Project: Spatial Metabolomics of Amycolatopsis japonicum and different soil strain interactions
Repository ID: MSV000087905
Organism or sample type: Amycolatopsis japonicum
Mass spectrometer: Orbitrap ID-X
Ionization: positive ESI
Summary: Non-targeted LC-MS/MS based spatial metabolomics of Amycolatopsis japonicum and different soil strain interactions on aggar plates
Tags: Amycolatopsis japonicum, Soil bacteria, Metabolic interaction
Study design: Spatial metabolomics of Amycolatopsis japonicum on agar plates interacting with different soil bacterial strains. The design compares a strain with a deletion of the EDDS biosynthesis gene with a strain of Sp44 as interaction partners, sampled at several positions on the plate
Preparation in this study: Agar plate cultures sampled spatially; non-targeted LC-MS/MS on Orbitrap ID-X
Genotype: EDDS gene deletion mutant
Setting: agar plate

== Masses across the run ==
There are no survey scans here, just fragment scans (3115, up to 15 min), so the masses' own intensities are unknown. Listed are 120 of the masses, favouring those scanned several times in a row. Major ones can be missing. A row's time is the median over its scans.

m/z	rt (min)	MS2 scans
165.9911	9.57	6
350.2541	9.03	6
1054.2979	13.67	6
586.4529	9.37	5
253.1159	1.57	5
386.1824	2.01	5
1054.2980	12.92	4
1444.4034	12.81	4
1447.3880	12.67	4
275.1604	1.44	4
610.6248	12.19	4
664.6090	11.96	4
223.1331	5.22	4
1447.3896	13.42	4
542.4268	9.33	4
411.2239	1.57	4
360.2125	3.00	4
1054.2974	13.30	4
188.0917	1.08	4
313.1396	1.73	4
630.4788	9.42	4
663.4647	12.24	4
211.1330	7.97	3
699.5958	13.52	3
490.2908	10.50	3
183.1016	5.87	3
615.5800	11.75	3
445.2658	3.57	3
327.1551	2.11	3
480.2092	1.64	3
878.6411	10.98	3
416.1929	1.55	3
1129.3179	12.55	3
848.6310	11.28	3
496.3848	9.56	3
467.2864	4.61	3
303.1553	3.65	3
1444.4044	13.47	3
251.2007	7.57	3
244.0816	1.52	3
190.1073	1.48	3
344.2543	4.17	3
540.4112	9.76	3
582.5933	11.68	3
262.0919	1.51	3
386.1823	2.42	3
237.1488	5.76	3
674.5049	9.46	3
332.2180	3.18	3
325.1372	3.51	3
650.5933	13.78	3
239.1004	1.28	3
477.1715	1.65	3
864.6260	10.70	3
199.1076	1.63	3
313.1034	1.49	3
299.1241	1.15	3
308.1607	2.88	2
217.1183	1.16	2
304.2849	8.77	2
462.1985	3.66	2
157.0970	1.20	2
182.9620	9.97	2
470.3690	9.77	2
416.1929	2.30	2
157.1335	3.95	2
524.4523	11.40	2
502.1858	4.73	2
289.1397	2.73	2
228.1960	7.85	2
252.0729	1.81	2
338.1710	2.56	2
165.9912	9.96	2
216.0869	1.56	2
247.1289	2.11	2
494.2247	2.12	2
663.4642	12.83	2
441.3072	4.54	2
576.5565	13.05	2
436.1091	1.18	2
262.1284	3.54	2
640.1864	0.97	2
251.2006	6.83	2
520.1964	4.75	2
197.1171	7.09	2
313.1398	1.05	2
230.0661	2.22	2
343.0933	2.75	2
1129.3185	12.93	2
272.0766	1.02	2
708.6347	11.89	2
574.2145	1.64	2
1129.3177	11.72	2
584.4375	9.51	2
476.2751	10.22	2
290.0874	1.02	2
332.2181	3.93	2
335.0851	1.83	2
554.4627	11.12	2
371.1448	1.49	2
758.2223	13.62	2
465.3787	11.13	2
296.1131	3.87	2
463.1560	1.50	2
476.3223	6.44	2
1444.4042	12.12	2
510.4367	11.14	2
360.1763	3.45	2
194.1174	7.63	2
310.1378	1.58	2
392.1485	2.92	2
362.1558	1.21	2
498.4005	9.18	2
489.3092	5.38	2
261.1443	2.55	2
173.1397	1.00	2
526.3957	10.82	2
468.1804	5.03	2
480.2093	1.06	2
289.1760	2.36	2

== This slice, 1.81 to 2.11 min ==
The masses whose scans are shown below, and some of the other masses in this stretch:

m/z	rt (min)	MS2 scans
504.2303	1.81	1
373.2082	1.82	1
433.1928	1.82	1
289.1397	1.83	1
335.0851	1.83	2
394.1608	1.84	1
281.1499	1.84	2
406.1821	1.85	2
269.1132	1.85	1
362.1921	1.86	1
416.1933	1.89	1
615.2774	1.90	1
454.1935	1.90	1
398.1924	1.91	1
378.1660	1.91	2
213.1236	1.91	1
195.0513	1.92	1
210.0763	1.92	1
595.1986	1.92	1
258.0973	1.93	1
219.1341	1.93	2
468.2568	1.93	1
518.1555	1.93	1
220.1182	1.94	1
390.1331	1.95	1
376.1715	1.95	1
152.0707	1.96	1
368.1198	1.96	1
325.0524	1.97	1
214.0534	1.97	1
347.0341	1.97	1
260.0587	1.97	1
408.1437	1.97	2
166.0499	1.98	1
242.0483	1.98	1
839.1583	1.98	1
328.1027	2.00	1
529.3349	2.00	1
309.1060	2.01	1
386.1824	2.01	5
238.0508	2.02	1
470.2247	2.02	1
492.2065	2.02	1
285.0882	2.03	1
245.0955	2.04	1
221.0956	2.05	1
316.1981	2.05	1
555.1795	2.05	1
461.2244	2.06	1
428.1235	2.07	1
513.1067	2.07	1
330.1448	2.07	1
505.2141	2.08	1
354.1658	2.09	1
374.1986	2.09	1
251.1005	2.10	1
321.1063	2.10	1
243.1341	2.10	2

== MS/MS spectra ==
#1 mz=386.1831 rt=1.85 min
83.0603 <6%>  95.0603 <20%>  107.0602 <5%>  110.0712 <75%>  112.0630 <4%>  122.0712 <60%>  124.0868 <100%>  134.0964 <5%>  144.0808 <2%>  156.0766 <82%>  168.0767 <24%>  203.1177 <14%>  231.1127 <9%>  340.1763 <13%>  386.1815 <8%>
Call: Tentative composition C19H24N5O4+. (p = 0.83).
Peak assignments: m/z 386.1815 C19H24N5O4+ (precursor); m/z 340.1763 C18H22N5O2+ (loss of CH2O2); m/z 231.1127 C13H15N2O2+ (loss of C6H9N3O2); m/z 203.1177 C12H15N2O+ (loss of C7H9N3O3); m/z 168.0767 C7H10N3O2+; m/z 156.0766 C6H10N3O2+; m/z 134.0964 C9H12N+; m/z 124.0868 C6H10N3+; m/z 122.0712 C6H8N3+; m/z 110.0712 C5H8N3+; m/z 107.0602 C6H7N2+; m/z 95.0603 C5H7N2+; m/z 83.0603 C4H7N2+

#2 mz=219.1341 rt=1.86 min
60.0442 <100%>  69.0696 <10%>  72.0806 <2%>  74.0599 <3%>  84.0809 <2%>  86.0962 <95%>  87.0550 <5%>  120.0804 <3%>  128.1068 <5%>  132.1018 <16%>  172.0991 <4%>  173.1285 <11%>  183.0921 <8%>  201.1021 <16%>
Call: C9H19N2O4+; most likely C9H18N2O4 as [M+H]+. No structure assigned. (p = 0.96). Class: Carboxylic acids and derivatives.
Peak assignments: m/z 173.1285 C8H17N2O2+ (loss of CH2O2); m/z 132.1018 C6H14NO2+ (loss of C3H5NO2); m/z 128.1068 C7H14NO+ (loss of C2H5NO3); m/z 87.0550 C3H7N2O+ (loss of C6H12O3); m/z 86.0962 C5H12N+ (loss of C4H7NO4); m/z 69.0696 C5H9+ (loss of C4H10N2O4); m/z 60.0442 C2H6NO+ (loss of C7H13NO3)

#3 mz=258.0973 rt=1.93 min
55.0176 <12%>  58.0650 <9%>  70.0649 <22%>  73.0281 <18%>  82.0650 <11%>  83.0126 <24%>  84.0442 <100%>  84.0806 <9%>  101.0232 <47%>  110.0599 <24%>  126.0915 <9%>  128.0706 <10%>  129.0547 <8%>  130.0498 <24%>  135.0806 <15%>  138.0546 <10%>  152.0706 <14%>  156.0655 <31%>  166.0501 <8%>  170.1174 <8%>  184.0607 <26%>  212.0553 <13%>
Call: The ion is C11H16NO6+. (p = 0.99).
Peak assignments: m/z 212.0553 C9H10NO5+ (loss of C2H6O); m/z 184.0607 C8H10NO4+ (loss of C3H6O2); m/z 170.1174 C9H16NO2+ (loss of C2O4); m/z 166.0501 C8H8NO3+ (loss of C3H8O3); m/z 156.0655 C7H10NO3+ (loss of C4H6O3); m/z 152.0706 C8H10NO2+ (loss of C3H6O4); m/z 138.0546 C7H8NO2+ (loss of C4H8O4); m/z 135.0806 C9H11O+ (loss of C2H5NO5); m/z 130.0498 C5H8NO3+ (loss of C6H8O3); m/z 129.0547 C6H9O3+ (loss of C5H7NO3); m/z 128.0706 C6H10NO2+ (loss of C5H6O4); m/z 126.0915 C7H12NO+ (loss of C4H4O5); m/z 110.0599 C6H8NO+ (loss of C5H8O5); m/z 101.0232 C4H5O3+ (loss of C7H11NO3); m/z 84.0806 C5H10N+ (loss of C6H6O6); m/z 84.0442 C4H6NO+ (loss of C7H10O5); m/z 83.0126 C4H3O2+ (loss of C7H13NO4); m/z 82.0650 C5H8N+ (loss of C6H8O6); m/z 73.0281 C3H5O2+ (loss of C8H11NO4); m/z 70.0649 C4H8N+ (loss of C7H8O6); m/z 58.0650 C3H8N+; m/z 55.0176 C3H3O+

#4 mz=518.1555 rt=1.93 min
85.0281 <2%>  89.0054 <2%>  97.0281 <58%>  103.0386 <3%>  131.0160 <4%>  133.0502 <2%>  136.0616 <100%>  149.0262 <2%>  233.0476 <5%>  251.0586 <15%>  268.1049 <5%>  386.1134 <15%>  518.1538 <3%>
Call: Neutral losses: C5H8O4 to 386.1134. By mass alone: 136.0616 C5H6N5+, 97.0281 C5H5O2+. Possible markers: 136.0616 (protonated adenine).

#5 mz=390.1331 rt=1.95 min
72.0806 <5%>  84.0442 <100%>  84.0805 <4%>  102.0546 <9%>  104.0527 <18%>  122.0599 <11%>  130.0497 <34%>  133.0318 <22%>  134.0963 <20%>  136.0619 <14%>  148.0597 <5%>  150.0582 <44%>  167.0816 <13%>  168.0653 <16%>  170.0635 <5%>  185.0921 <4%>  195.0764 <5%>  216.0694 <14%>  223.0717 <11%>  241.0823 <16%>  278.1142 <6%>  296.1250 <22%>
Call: The ion is C15H24N3O7S+. (p = 0.93). Class: Carboxylic acids and derivatives.
Peak assignments: m/z 241.0823 C10H13N2O5+ (loss of C5H11NO2S); m/z 223.0717 C10H11N2O4+ (loss of C5H13NO3S); m/z 216.0694 C9H14NO3S+ (loss of C6H10N2O4); m/z 195.0764 C9H11N2O3+ (loss of C6H13NO4S); m/z 185.0921 C8H13N2O3+; m/z 170.0635 C8H12NOS+; m/z 168.0653 C8H10NO3+; m/z 167.0816 C8H11N2O2+; m/z 150.0582 C5H12NO2S+; m/z 148.0597 C5H10NO4+; m/z 136.0619 C7H8N2O+•; m/z 134.0963 C9H12N+; m/z 133.0318 C5H9O2S+; m/z 130.0497 C5H8NO3+; m/z 122.0599 C7H8NO+; m/z 104.0527 C4H10NS+; m/z 102.0546 C4H8NO2+; m/z 84.0805 C5H10N+; m/z 84.0442 C4H6NO+; m/z 72.0806 C4H10N+

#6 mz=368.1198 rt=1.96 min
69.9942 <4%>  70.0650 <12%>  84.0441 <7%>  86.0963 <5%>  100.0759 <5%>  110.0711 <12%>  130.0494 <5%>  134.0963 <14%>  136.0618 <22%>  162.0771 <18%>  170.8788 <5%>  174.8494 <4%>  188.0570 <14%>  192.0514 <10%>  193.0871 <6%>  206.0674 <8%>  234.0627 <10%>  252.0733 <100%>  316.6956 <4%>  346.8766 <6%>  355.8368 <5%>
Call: C14H18N5O7+; most likely C14H17N5O7 as [M+H]+. No structure assigned. (p = 0.95). Class: Purine nucleosides.
Structure candidates for C14H17N5O7 [M+H]+, most likely first: 21% O=C(O)CC(Nc1ncnc2c1ncn2C1CC(O)C(CO)O1)C(=O)O (in silico); 79% none of these
Peak assignments: m/z 252.0733 C9H10N5O4+ (loss of C5H8O3); m/z 234.0627 C9H8N5O3+ (loss of C5H10O4); m/z 206.0674 C8H8N5O2+ (loss of C6H10O5); m/z 192.0514 C7H6N5O2+ (loss of C7H12O5); m/z 188.0570 C8H6N5O+ (loss of C6H12O6); m/z 162.0771 C7H8N5+; m/z 136.0618 C5H6N5+; m/z 134.0963 C9H12N+; m/z 130.0494 C5H8NO3+; m/z 110.0711 C5H8N3+; m/z 100.0759 C5H10NO+; m/z 86.0963 C5H12N+; m/z 84.0441 C4H6NO+; m/z 70.0650 C4H8N+

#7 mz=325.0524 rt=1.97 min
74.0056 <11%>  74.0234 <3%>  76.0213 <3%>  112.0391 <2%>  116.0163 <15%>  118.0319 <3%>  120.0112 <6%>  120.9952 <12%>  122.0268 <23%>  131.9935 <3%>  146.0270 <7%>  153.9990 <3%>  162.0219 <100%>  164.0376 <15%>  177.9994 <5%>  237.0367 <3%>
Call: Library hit: N,N'-Diacetyl-L-cystine; C10H16N2O6S2; [M+H]+; CC(=O)NC(CSSCC(NC(C)=O)C(=O)O)C(=O)O.
Peak assignments: m/z 237.0367 C7H13N2O3S2+ (loss of C3H4O3); m/z 177.9994 C5H8NO2S2+ (loss of C5H9NO4); m/z 164.0376 C5H10NO3S+ (piece *SCC(NC(C)=O)C(=O)O); m/z 162.0219 C5H8NO3S+ (piece *SCC(NC(C)=O)C(=O)O); m/z 153.9990 C3H8NO2S2+ (loss of C7H9NO4); m/z 146.0270 C5H8NO2S+ (loss of C5H9NO4S); m/z 122.0268 C3H8NO2S+; m/z 120.9952 C3H5O3S+; m/z 120.0112 C3H6NO2S+; m/z 118.0319 C4H8NOS+; m/z 116.0163 C4H6NOS+; m/z 112.0391 C5H6NO2+; m/z 76.0213 C2H6NS+; m/z 74.0234 C2H4NO2+; m/z 74.0056 C2H4NS+

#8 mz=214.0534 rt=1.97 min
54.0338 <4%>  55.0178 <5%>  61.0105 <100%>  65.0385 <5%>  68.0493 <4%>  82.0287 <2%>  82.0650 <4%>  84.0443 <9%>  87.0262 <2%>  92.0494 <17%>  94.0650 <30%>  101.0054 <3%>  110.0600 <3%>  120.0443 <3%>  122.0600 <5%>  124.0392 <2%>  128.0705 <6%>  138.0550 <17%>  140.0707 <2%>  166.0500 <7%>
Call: The ion is C9H12NO3S+. (p = 0.98).
Peak assignments: m/z 166.0500 C8H8NO3+ (loss of CH4S); m/z 138.0550 C7H8NO2+ (loss of C2H4OS); m/z 128.0705 C6H10NO2+ (loss of C3H2OS); m/z 122.0600 C7H8NO+ (loss of C2H4O2S); m/z 94.0650 C6H8N+ (loss of C3H4O3S); m/z 92.0494 C6H6N+ (loss of C3H6O3S); m/z 84.0443 C4H6NO+ (loss of C5H6O2S); m/z 68.0493 C4H6N+ (loss of C5H6O3S); m/z 65.0385 C5H5+ (loss of C4H7NO3S); m/z 61.0105 C2H5S+ (loss of C7H7NO3); m/z 55.0178 C3H3O+ (loss of C6H9NO2S)

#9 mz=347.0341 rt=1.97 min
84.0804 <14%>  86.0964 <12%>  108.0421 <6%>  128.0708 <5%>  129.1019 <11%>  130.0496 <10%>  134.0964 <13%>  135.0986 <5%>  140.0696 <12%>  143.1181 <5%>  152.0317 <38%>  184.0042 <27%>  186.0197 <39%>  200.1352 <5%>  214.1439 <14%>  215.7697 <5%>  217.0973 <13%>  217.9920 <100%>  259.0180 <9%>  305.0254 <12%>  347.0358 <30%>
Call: Comes out with scan 7, and the two masses fit one molecule, C10H16N2O6S2, as [M+H]+ there and [M+Na]+ here. [M+Na]+ of C10H16N2O6S2; best candidate, uncertain: N,N'-Diacetyl-L-cystine, CC(=O)NC(CSSCC(NC(C)=O)C(=O)O)C(=O)O. (p = 0.67). Class: Carboxylic acids and derivatives.
Structure candidates for C10H16N2O6S2 [M+Na]+, most likely first: 67% N,N'-Diacetyl-L-cystine, CC(=O)NC(CSSCC(NC(C)=O)C(=O)O)C(=O)O; 33% none of these
Peak assignments: m/z 347.0358 C10H16N2NaO6S2+ (precursor); m/z 305.0254 C10H13N2O5S2+; m/z 259.0180 C7H12N2NaO3S2+ (loss of C3H4O3); m/z 217.9920 C5H9NNaO3S2+ (loss of C5H7NO3); m/z 186.0197 C5H9NNaO3S+ (loss of C5H7NO3S); m/z 184.0042 C5H7NNaO3S+ (loss of C5H9NO3S); m/z 152.0317 C5H7NNaO3+ (loss of C5H9NO3S2); m/z 143.1181 C7H15N2O+; m/z 140.0696 C7H10NO2+; m/z 134.0964 C9H12N+; m/z 130.0496 C5H8NO3+; m/z 129.1019 C6H13N2O+; m/z 128.0708 C6H10NO2+; m/z 108.0421 C4H7NNaO+; m/z 86.0964 C5H12N+; m/z 84.0804 C5H10N+

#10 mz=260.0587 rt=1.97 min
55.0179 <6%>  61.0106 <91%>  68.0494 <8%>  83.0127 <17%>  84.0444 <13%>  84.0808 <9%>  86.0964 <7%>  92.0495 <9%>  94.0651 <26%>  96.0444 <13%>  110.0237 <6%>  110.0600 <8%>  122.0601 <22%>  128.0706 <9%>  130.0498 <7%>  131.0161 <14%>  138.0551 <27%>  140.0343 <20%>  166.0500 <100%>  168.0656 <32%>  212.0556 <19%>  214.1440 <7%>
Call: C10H14NO5S+; most likely C10H13NO5S as [M+H]+. No structure assigned. (p = 0.82). Class: Carboxylic acids and derivatives.
Peak assignments: m/z 212.0556 C9H10NO5+ (loss of CH4S); m/z 168.0656 C8H10NO3+ (loss of C2H4O2S); m/z 166.0500 C8H8NO3+ (loss of C2H6O2S); m/z 140.0343 C6H6NO3+ (loss of C4H8O2S); m/z 138.0551 C7H8NO2+ (loss of C3H6O3S); m/z 131.0161 C5H7O2S+ (loss of C5H7NO3); m/z 130.0498 C5H8NO3+ (loss of C5H6O2S); m/z 128.0706 C6H10NO2+ (loss of C4H4O3S); m/z 122.0601 C7H8NO+ (loss of C3H6O4S); m/z 110.0600 C6H8NO+ (loss of C4H6O4S); m/z 110.0237 C5H4NO2+ (loss of C5H10O3S); m/z 96.0444 C5H6NO+ (loss of C5H8O4S); m/z 94.0651 C6H8N+ (loss of C4H6O5S); m/z 92.0495 C6H6N+ (loss of C4H8O5S); m/z 84.0808 C5H10N+ (loss of C5H4O5S); m/z 84.0444 C4H6NO+ (loss of C6H8O4S); m/z 83.0127 C4H3O2+ (loss of C6H11NO3S); m/z 68.0494 C4H6N+ (loss of C6H8O5S); m/z 61.0106 C2H5S+ (loss of C8H9NO5); m/z 55.0179 C3H3O+

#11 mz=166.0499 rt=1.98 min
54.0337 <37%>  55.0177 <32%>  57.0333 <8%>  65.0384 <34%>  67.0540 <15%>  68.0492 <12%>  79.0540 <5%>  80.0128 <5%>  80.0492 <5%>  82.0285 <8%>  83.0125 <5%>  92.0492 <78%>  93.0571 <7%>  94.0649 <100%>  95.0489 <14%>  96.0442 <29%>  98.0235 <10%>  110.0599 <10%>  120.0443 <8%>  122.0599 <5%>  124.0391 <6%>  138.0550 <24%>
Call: The ion is C8H8NO3+. (p = 0.99).
Peak assignments: m/z 138.0550 C7H8NO2+ (loss of CO); m/z 124.0391 C6H6NO2+ (loss of C2H2O); m/z 122.0599 C7H8NO+ (loss of CO2); m/z 120.0443 C7H6NO+ (loss of CH2O2); m/z 110.0599 C6H8NO+ (loss of C2O2); m/z 98.0235 C4H4NO2+ (loss of C4H4O); m/z 96.0442 C5H6NO+ (loss of C3H2O2); m/z 95.0489 C6H7O+ (loss of C2HNO2); m/z 94.0649 C6H8N+ (loss of C2O3); m/z 92.0492 C6H6N+ (loss of C2H2O3); m/z 83.0125 C4H3O2+ (loss of C4H5NO); m/z 82.0285 C4H4NO+ (loss of C4H4O2); m/z 80.0492 C5H6N+ (loss of C3H2O3); m/z 80.0128 C4H2NO+ (loss of C4H6O2); m/z 79.0540 C6H7+ (loss of C2HNO3); m/z 68.0492 C4H6N+ (loss of C4H2O3); m/z 67.0540 C5H7+ (loss of C3HNO3); m/z 65.0384 C5H5+ (loss of C3H3NO3); m/z 57.0333 C3H5O+ (loss of C5H3NO2); m/z 55.0177 C3H3O+ (loss of C5H5NO2); m/z 54.0337 C3H4N+ (loss of C5H4O3)

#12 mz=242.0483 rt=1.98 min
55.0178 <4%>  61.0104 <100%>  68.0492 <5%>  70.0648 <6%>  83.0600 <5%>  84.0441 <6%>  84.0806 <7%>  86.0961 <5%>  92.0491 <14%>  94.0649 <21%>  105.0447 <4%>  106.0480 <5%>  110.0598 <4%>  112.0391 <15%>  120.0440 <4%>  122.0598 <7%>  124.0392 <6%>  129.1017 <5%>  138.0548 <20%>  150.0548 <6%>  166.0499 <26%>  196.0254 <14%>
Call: Comes out with scan 10, and together they fit one molecule, C10H13NO5S, as [M+H]+ there and [M+H-H2O]+ here. The ion is then C10H12NO4S+.
Peak assignments: m/z 166.0499 C8H8NO3+ (loss of C2H4OS); m/z 150.0548 C8H8NO2+ (loss of C2H4O2S); m/z 138.0548 C7H8NO2+ (loss of C3H4O2S); m/z 124.0392 C6H6NO2+ (loss of C4H6O2S); m/z 122.0598 C7H8NO+ (loss of C3H4O3S); m/z 120.0440 C7H6NO+ (loss of C3H6O3S); m/z 112.0391 C5H6NO2+ (loss of C5H6O2S); m/z 94.0649 C6H8N+ (loss of C4H4O4S); m/z 92.0491 C6H6N+ (loss of C4H6O4S); m/z 84.0441 C4H6NO+ (loss of C6H6O3S); m/z 70.0648 C4H8N+ (loss of C6H4O4S); m/z 68.0492 C4H6N+ (loss of C6H6O4S); m/z 61.0104 C2H5S+ (loss of C8H7NO4)

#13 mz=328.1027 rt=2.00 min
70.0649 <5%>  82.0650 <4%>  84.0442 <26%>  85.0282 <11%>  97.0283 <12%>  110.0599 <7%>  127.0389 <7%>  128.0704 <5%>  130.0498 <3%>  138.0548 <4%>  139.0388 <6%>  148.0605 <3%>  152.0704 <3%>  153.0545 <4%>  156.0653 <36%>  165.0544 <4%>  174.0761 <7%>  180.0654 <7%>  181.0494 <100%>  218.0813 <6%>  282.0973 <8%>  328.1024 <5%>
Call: C14H18NO8+; most likely C14H17NO8 as [M+H]+. No structure assigned. (p = 0.96). Class: Carboxylic acids and derivatives.
Peak assignments: m/z 328.1024 C14H18NO8+ (precursor); m/z 282.0973 C13H16NO6+ (loss of CH2O2); m/z 218.0813 C12H12NO3+ (loss of C2H6O5); m/z 181.0494 C9H9O4+ (loss of C5H9NO4); m/z 180.0654 C9H10NO3+ (loss of C5H8O5); m/z 174.0761 C7H12NO4+ (loss of C7H6O4); m/z 165.0544 C9H9O3+ (loss of C5H9NO5); m/z 156.0653 C7H10NO3+ (loss of C7H8O5); m/z 139.0388 C7H7O3+ (loss of C7H11NO5); m/z 138.0548 C7H8NO2+ (loss of C7H10O6); m/z 128.0704 C6H10NO2+; m/z 127.0389 C6H7O3+; m/z 110.0599 C6H8NO+; m/z 97.0283 C5H5O2+; m/z 85.0282 C4H5O2+; m/z 84.0442 C4H6NO+; m/z 70.0649 C4H8N+

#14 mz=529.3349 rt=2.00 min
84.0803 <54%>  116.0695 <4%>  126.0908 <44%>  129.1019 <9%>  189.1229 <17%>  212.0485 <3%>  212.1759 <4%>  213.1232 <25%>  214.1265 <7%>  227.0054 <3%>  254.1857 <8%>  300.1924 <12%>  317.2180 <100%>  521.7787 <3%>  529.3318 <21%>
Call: C24H45N6O7+; most likely C24H44N6O7 as [M+H]+. No structure assigned. (p = 0.97).
Peak assignments: m/z 529.3318 C24H45N6O7+ (precursor); m/z 317.2180 C14H29N4O4+; m/z 254.1857 C13H24N3O2+; m/z 213.1232 C10H17N2O3+; m/z 212.1759 C11H22N3O+; m/z 189.1229 C8H17N2O3+; m/z 129.1019 C6H13N2O+; m/z 126.0908 C7H12NO+; m/z 84.0803 C5H10N+

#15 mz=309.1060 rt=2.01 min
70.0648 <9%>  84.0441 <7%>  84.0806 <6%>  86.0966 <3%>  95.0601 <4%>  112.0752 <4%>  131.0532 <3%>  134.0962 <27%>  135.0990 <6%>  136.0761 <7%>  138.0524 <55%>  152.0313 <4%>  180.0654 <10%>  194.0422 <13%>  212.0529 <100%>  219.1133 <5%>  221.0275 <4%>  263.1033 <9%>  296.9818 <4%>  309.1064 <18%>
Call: C12H18N2NaO6+; most likely C12H18N2O6 as [M+Na]+. No structure assigned. (p = 0.97).
Structure candidates for C12H18N2O6 [M+Na]+, most likely first: 21% CC(=O)NC(CCC(=O)O)C(=O)N1CCCC1C(=O)O (in silico); 79% none of these
Peak assignments: m/z 309.1064 C12H18N2NaO6+ (precursor); m/z 212.0529 C7H11NNaO5+ (loss of C5H7NO); m/z 194.0422 C7H9NNaO4+ (loss of C5H9NO2); m/z 180.0654 C9H10NO3+ (loss of C3H8NNaO3); m/z 152.0313 C5H7NNaO3+ (loss of C7H11NO3); m/z 138.0524 C5H9NNaO2+ (loss of C7H9NO4); m/z 136.0761 C8H10NO+ (loss of C4H8NNaO5); m/z 134.0962 C9H12N+ (loss of C3H6NNaO6); m/z 112.0752 C6H10NO+ (loss of C6H8NNaO5); m/z 84.0806 C5H10N+; m/z 84.0441 C4H6NO+; m/z 70.0648 C4H8N+

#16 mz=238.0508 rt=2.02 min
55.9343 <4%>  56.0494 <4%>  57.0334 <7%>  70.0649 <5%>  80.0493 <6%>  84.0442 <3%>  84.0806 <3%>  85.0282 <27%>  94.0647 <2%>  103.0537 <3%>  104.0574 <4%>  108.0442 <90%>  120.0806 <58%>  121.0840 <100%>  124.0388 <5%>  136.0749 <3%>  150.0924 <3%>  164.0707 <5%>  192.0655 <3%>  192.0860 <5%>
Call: By mass alone: 85.0282 C4H5O2+, 80.0493 C5H6N+, 70.0649 C4H8N+, 57.0334 C3H5O+.

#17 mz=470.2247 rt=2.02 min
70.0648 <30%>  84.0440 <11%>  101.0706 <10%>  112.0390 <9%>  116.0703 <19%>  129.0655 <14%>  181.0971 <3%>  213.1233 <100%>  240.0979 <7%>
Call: The ion is C20H32N5O8+. (p = 1.00). Class: Polypeptides.
Peak assignments: m/z 240.0979 C10H14N3O4+; m/z 213.1233 C10H17N2O3+; m/z 129.0655 C5H9N2O2+; m/z 116.0703 C5H10NO2+; m/z 112.0390 C5H6NO2+; m/z 101.0706 C4H9N2O+; m/z 84.0440 C4H6NO+; m/z 70.0648 C4H8N+

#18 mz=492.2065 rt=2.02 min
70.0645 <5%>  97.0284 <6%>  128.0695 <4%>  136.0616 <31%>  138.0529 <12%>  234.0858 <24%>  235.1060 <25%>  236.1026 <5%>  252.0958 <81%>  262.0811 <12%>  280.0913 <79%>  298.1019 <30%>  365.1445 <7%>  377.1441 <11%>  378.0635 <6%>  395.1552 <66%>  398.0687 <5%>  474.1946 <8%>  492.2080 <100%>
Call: C20H31N5NaO8+; most likely C20H31N5O8 as [M+Na]+. No structure assigned. (p = 0.99).
Structure candidates for C20H31N5O8 [M+Na]+, most likely first: 16% CC(=O)NC(CO)C(=O)NC(CCC(N)=O)C(=O)N1CCCC1C(=O)N1CCCC1C(=O)O (in silico); 84% none of these
Peak assignments: m/z 492.2080 C20H31N5NaO8+ (precursor); m/z 474.1946 C20H29N5NaO7+ (loss of H2O); m/z 395.1552 C17H23N4O7+ (loss of C3H8NNaO); m/z 365.1445 C16H21N4O6+ (loss of C4H10NNaO2); m/z 280.0913 C12H17NaO6+•; m/z 262.0811 C12H12N3O4+; m/z 252.0958 C9H15N3NaO4+; m/z 236.1026 C11H14N3O3+; m/z 235.1060 C10H13N5O2+•; m/z 234.0858 C11H15NaO4+•; m/z 138.0529 C5H9NNaO2+; m/z 136.0616 C5H6N5+; m/z 97.0284 C5H5O2+; m/z 70.0645 C4H8N+

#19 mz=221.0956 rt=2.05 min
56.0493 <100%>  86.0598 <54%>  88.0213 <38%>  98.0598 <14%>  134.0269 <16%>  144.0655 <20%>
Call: C8H17N2O3S+; most likely C8H16N2O3S as [M+H]+. No structure assigned. (p = 0.89). Class: Carboxylic acids and derivatives.
Structure candidates for C8H16N2O3S [M+H]+, most likely first: 22% S-(2-acetamidoethyl)-homocysteine, CC(=O)NCCSCCC(N)C(=O)O; 11% CC(=O)NC(CCSCCN)C(=O)O (in silico); 67% none of these
Peak assignments: m/z 144.0655 C6H10NO3+ (loss of C2H7NS); m/z 134.0269 C4H8NO2S+ (loss of C4H9NO); m/z 98.0598 C5H8NO+ (loss of C3H9NO2S); m/z 88.0213 C3H6NS+ (loss of C5H11NO3); m/z 86.0598 C4H8NO+ (loss of C4H9NO2S); m/z 56.0493 C3H6N+ (loss of C5H11NO3S)

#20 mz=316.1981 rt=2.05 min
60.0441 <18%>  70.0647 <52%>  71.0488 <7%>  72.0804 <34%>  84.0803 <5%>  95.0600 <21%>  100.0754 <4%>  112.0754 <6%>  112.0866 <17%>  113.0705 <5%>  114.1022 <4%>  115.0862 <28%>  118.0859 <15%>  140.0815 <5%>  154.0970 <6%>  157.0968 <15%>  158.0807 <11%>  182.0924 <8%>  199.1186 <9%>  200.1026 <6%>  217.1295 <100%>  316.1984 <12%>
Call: C13H26N5O4+; most likely C13H25N5O4 as [M+H]+. No structure assigned. (p = 1.00).
Structure candidates for C13H25N5O4 [M+H]+, most likely first: 20% CC(=O)NC(CCCN=C(N)N)C(=O)NC(C(=O)O)C(C)C; 80% none of these
Peak assignments: m/z 316.1984 C13H26N5O4+ (precursor); m/z 217.1295 C8H17N4O3+ (loss of C5H9NO); m/z 200.1026 C8H14N3O3+ (loss of C5H12N2O); m/z 199.1186 C8H15N4O2+ (loss of C5H11NO2); m/z 182.0924 C8H12N3O2+ (loss of C5H14N2O2); m/z 158.0807 C7H12NO3+ (loss of C6H14N4O); m/z 157.0968 C7H13N2O2+ (loss of C6H13N3O2); m/z 154.0970 C7H12N3O+ (loss of C6H14N2O3); m/z 140.0815 C6H10N3O+ (loss of C7H16N2O3); m/z 118.0859 C5H12NO2+ (loss of C8H14N4O2); m/z 115.0862 C5H11N2O+; m/z 113.0705 C5H9N2O+; m/z 112.0866 C5H10N3+; m/z 112.0754 C6H10NO+; m/z 95.0600 C5H7N2+; m/z 84.0803 C5H10N+; m/z 72.0804 C4H10N+; m/z 71.0488 C4H7O+; m/z 70.0647 C4H8N+; m/z 60.0441 C2H6NO+

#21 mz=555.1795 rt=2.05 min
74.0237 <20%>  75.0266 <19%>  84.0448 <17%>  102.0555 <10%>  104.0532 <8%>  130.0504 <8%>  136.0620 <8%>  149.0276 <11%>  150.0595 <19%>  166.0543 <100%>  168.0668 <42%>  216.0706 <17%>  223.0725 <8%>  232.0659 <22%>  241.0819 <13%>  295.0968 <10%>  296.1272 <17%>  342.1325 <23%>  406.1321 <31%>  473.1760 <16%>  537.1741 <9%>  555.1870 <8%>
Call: C20H35N4O10S2+; most likely C20H34N4O10S2 as [M+H]+. No structure assigned. (p = 0.93). Class: Carboxylic acids and derivatives.
Peak assignments: m/z 232.0659 C5H14NO9+; m/z 216.0706 C5H14NO8+; m/z 130.0504 C5H8NO3+; m/z 104.0532 C4H10NS+; m/z 102.0555 C4H8NO2+; m/z 84.0448 C4H6NO+; m/z 75.0266 C3H7S+; m/z 74.0237 C2H4NO2+

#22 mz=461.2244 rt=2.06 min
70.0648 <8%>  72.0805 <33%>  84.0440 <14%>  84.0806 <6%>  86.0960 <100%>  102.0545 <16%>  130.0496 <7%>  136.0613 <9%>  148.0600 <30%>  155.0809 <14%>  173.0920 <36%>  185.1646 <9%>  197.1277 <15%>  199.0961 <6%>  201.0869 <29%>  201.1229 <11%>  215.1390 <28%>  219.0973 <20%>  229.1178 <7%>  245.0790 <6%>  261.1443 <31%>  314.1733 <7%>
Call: C19H33N4O9+; most likely C19H32N4O9 as [M+H]+. No structure assigned. (p = 0.97).
Peak assignments: m/z 261.1443 C11H21N2O5+; m/z 229.1178 C10H17N2O4+; m/z 219.0973 C8H15N2O5+; m/z 215.1390 C10H19N2O3+; m/z 201.1229 C9H17N2O3+; m/z 201.0869 C8H13N2O4+; m/z 199.0961 C10H15O4+; m/z 197.1277 C10H17N2O2+; m/z 185.1646 C10H21N2O+; m/z 173.0920 C7H13N2O3+; m/z 155.0809 C7H11N2O2+; m/z 148.0600 C5H10NO4+; m/z 130.0496 C5H8NO3+; m/z 102.0545 C4H8NO2+; m/z 86.0960 C5H12N+; m/z 84.0806 C5H10N+; m/z 84.0440 C4H6NO+; m/z 72.0805 C4H10N+; m/z 70.0648 C4H8N+

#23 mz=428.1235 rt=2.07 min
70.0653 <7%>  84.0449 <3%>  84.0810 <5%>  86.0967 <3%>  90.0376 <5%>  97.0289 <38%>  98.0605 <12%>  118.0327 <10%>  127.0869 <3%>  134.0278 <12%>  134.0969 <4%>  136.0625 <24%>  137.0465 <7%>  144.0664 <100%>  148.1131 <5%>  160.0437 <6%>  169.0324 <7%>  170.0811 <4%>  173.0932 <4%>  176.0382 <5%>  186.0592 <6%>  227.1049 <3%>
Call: C16H22N5O7S+; most likely C16H21N5O7S as [M+H]+. No structure assigned.

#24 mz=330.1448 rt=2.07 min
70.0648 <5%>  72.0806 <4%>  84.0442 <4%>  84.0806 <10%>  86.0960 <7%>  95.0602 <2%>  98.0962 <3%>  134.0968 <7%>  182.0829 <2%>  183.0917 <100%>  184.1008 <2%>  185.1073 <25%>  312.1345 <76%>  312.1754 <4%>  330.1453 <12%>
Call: Tentative composition C17H20N3O4+. (p = 0.80).
Peak assignments: m/z 330.1453 C17H20N3O4+ (precursor); m/z 312.1345 C17H18N3O3+ (loss of H2O); m/z 185.1073 C12H13N2+ (loss of C5H7NO4); m/z 183.0917 C12H11N2+ (loss of C5H9NO4); m/z 134.0968 C9H12N+ (loss of C8H8N2O4); m/z 86.0960 C5H12N+; m/z 84.0806 C5H10N+; m/z 84.0442 C4H6NO+; m/z 70.0648 C4H8N+

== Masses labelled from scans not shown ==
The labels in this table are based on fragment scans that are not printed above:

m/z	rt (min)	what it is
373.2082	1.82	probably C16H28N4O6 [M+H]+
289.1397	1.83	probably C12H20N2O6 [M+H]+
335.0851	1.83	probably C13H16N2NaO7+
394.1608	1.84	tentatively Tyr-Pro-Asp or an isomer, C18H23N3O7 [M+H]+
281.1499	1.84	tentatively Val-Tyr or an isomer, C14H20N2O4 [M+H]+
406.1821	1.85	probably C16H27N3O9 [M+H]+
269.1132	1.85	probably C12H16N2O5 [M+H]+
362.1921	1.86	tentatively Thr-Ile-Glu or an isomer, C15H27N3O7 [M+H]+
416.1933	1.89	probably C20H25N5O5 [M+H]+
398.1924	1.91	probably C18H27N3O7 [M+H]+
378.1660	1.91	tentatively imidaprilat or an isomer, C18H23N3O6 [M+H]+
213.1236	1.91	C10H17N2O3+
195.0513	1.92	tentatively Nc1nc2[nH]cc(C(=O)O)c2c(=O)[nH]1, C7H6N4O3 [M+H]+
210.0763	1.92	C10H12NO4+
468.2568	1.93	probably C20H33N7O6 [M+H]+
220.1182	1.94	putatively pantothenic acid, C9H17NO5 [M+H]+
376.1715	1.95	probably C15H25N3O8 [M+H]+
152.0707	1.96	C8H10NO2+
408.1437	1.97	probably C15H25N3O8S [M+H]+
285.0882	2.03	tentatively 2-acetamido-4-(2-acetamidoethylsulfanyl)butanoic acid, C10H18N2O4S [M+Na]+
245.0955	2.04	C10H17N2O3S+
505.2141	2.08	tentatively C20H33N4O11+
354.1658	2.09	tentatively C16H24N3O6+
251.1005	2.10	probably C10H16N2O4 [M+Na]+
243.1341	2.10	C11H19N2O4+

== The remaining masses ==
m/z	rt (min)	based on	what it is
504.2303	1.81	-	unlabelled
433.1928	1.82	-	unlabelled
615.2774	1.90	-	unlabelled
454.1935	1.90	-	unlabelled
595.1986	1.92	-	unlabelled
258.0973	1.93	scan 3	C11H16NO6+
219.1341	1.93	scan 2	probably C9H18N2O4 [M+H]+
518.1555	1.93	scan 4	unlabelled
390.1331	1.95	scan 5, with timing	probably [M+H-H2O]+ of the molecule that gives 408.1437 (C15H25N3O8S)
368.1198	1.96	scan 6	probably C14H17N5O7 [M+H]+
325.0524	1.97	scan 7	putatively N,N'-Diacetyl-L-cystine, C10H16N2O6S2 [M+H]+
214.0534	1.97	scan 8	C9H12NO3S+
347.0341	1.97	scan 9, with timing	probably [M+Na]+ of the molecule that gives 325.0524 (putatively N,N'-Diacetyl-L-cystine)
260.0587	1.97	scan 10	probably C10H13NO5S [M+H]+
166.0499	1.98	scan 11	C8H8NO3+
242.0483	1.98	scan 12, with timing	probably [M+H-H2O]+ of the molecule that gives 260.0587 (C10H13NO5S)
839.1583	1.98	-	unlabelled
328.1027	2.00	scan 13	probably C14H17NO8 [M+H]+
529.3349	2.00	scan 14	probably C24H44N6O7 [M+H]+
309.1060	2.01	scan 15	probably C12H18N2O6 [M+Na]+
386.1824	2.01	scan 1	tentatively C19H24N5O4+
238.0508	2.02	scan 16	unlabelled
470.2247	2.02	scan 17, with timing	probably [M+H]+ of the molecule that gives 492.2065 (C20H31N5O8)
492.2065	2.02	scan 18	probably C20H31N5O8 [M+Na]+
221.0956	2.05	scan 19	probably C8H16N2O3S [M+H]+
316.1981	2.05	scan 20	probably C13H25N5O4 [M+H]+
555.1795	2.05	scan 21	probably C20H34N4O10S2 [M+H]+
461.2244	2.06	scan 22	probably C19H32N4O9 [M+H]+
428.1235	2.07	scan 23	probably C16H21N5O7S [M+H]+
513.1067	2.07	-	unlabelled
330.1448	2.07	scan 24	tentatively C17H20N3O4+
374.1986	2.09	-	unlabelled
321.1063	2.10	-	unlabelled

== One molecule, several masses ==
- At 1.97 min, 2 masses probably come from one molecule, putatively N,N'-Diacetyl-L-cystine (C10H16N2O6S2): 325.0524 [M+H]+ and 347.0341 [M+Na]+.
- At 1.97 min, 2 masses probably come from one molecule, C10H13NO5S: 260.0587 [M+H]+ and 242.0483 [M+H-H2O]+.
- At 1.97 min, 2 masses probably come from one molecule, C15H25N3O8S: 408.1437 [M+H]+ and 390.1331 [M+H-H2O]+.
- At 2.02 min, 2 masses probably come from one molecule, C20H31N5O8: 492.2065 [M+Na]+ and 470.2247 [M+H]+.